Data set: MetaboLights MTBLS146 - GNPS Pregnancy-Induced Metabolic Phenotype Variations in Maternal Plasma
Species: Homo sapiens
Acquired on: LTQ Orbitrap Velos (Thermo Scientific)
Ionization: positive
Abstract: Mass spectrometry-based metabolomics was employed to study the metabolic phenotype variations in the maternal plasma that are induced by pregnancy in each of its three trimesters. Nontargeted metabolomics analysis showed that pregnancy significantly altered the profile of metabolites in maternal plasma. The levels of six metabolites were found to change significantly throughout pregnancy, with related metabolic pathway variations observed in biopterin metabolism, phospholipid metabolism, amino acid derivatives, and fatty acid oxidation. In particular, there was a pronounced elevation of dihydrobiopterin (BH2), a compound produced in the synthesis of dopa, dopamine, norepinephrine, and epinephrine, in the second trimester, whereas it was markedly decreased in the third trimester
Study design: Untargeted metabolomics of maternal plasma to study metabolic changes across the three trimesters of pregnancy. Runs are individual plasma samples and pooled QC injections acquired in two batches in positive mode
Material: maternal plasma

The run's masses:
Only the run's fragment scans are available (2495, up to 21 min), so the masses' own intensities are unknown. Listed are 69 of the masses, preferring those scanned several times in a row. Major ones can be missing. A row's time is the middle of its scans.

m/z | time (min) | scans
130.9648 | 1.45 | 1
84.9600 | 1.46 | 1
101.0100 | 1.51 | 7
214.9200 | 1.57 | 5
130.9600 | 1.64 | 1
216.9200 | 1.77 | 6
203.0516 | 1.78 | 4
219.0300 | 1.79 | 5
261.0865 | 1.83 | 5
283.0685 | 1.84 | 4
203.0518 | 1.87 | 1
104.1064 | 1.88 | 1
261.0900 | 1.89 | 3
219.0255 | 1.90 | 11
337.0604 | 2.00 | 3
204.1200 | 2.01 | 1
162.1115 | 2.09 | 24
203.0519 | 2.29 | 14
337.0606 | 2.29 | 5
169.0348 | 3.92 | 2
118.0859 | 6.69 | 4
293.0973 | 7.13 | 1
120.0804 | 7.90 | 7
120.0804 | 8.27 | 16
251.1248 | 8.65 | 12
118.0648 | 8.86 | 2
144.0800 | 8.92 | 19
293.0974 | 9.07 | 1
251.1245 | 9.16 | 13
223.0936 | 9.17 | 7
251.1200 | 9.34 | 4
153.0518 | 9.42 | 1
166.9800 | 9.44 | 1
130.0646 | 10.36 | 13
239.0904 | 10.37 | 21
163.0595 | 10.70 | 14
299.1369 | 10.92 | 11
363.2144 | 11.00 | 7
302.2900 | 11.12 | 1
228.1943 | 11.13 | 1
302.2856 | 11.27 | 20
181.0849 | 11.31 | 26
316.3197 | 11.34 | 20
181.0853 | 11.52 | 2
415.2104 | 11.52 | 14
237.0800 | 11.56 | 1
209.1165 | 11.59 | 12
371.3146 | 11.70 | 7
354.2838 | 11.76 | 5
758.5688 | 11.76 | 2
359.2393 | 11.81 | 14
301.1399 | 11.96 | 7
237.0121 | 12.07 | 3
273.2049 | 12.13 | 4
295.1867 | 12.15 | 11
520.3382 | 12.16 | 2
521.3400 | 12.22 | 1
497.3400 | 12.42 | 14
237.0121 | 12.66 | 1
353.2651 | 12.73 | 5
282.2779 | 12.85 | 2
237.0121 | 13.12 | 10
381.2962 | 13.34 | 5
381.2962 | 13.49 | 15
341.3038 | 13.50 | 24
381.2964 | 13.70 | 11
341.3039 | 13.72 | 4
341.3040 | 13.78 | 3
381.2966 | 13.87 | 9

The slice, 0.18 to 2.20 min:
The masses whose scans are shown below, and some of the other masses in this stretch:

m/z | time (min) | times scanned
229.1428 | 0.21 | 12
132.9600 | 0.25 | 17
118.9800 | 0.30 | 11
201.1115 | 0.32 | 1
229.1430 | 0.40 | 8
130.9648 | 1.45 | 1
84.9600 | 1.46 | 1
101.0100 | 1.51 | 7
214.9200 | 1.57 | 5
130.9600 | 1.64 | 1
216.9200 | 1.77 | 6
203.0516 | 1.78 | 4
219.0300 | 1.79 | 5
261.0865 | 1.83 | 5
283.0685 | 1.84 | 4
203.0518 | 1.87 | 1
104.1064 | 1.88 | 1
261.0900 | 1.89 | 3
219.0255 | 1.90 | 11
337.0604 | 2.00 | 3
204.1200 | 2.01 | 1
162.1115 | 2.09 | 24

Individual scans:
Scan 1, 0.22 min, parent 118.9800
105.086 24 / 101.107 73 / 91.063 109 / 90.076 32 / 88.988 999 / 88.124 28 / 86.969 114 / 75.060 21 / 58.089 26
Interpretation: Reads as inorganic or metal-containing ion. This scan alone may not settle the call. Estimated probability 0.78.

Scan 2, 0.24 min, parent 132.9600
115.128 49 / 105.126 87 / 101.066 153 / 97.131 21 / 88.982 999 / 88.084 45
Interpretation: Reads as inorganic or metal-containing ion. This scan alone may not settle the call. Estimated probability 0.78.

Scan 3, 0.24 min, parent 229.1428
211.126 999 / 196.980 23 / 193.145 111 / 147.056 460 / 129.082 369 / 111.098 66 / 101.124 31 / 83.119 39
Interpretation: Best ion formula, uncertain: C12H21O4+. This scan alone may not settle the call. Some main peaks are unassigned, so the spectrum may be mixed.

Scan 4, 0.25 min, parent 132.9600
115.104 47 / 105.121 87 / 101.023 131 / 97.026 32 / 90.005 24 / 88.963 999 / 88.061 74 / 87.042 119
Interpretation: Reads as inorganic or metal-containing ion. This scan alone may not settle the call. Estimated probability 0.78.

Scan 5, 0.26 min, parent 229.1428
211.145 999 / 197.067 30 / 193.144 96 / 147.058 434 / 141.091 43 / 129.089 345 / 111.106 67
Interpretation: Best ion formula, uncertain: C12H21O4+. This scan alone may not settle the call. Some main peaks are unassigned, so the spectrum may be mixed.

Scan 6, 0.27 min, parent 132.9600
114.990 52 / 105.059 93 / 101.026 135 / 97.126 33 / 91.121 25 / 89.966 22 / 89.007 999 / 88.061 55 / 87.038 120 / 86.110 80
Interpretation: Reads as inorganic or metal-containing ion. This scan alone may not settle the call. Estimated probability 0.78.

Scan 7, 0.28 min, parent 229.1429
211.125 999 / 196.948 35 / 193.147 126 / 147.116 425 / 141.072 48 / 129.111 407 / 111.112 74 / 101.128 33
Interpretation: Best ion formula, uncertain: C12H21O4+. This scan alone may not settle the call. Some main peaks are unassigned, so the spectrum may be mixed.

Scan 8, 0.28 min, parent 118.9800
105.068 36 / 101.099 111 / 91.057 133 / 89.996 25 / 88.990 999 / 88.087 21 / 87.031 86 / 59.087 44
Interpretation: Reads as inorganic or metal-containing ion. This scan alone may not settle the call. Estimated probability 0.78.

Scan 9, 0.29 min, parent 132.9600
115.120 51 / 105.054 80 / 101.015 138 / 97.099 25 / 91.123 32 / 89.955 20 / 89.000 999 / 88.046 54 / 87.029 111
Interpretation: Reads as inorganic or metal-containing ion. This scan alone may not settle the call. Estimated probability 0.78.

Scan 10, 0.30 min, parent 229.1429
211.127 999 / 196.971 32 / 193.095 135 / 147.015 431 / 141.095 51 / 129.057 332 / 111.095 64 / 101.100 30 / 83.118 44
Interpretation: Best ion formula, uncertain: C12H21O4+. This scan alone may not settle the call. Some main peaks are unassigned, so the spectrum may be mixed.

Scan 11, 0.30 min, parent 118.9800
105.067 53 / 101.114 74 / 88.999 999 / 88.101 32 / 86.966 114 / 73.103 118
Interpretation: Reads as inorganic or metal-containing ion. This scan alone may not settle the call. Estimated probability 0.78.

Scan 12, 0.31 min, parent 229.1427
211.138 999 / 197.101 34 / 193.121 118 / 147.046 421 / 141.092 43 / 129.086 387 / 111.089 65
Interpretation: Best ion formula, uncertain: C12H21O4+. Some main peaks are unassigned, so the spectrum may be mixed.

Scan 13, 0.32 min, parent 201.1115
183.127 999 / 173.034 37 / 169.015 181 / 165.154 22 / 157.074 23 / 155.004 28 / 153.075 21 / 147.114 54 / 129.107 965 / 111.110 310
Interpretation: Best ion formula, uncertain: C10H17O4+. This scan alone may not settle the call. Some main peaks are unassigned, so the spectrum may be mixed.

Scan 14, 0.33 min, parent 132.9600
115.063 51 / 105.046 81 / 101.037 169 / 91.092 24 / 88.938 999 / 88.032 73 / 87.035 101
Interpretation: Reads as inorganic or metal-containing ion. This scan alone may not settle the call. Estimated probability 0.78.

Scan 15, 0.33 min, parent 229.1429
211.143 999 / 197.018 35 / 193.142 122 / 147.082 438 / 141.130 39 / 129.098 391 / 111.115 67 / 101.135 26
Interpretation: Best ion formula, uncertain: C12H21O4+. This scan alone may not settle the call. Some main peaks are unassigned, so the spectrum may be mixed.

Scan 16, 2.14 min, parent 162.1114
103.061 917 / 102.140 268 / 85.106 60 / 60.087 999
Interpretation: Best ion formula, uncertain: C7H16NO3+. This scan alone may not settle the call. Some main peaks are unassigned, so the spectrum may be mixed.

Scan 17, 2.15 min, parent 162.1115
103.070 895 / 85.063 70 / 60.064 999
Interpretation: Best ion formula, uncertain: C7H16NO3+. Some main peaks are unassigned, so the spectrum may be mixed.

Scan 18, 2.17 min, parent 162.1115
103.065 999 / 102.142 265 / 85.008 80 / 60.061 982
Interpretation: Best ion formula, uncertain: C7H16NO3+. This scan alone may not settle the call. Some main peaks are unassigned, so the spectrum may be mixed.

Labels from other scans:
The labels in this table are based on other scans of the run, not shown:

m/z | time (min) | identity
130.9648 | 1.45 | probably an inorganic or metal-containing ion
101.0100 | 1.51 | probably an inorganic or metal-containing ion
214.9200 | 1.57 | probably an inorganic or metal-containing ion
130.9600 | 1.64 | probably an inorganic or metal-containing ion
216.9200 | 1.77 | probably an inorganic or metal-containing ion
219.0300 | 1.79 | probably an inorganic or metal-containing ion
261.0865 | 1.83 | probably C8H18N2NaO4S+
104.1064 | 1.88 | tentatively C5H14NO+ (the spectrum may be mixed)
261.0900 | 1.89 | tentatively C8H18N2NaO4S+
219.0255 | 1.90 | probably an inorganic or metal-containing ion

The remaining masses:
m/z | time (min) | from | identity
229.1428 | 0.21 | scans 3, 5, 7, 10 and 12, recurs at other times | tentatively C12H21O4+ (the spectrum may be mixed) (perhaps background, or a peak's tail)
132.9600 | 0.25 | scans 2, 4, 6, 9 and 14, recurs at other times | probably an inorganic or metal-containing ion (perhaps background, or a peak's tail)
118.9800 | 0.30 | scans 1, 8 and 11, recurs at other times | probably an inorganic or metal-containing ion (perhaps background, or a peak's tail)
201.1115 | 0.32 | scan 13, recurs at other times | tentatively C10H17O4+ (the spectrum may be mixed) (perhaps background, or a peak's tail)
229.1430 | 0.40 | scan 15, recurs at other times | tentatively C12H21O4+ (the spectrum may be mixed) (perhaps background, or a peak's tail)
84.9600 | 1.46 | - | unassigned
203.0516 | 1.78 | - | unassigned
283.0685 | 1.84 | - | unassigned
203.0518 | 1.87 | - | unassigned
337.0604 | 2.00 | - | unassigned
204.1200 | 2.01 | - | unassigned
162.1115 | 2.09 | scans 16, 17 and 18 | tentatively C7H16NO3+ (the spectrum may be mixed)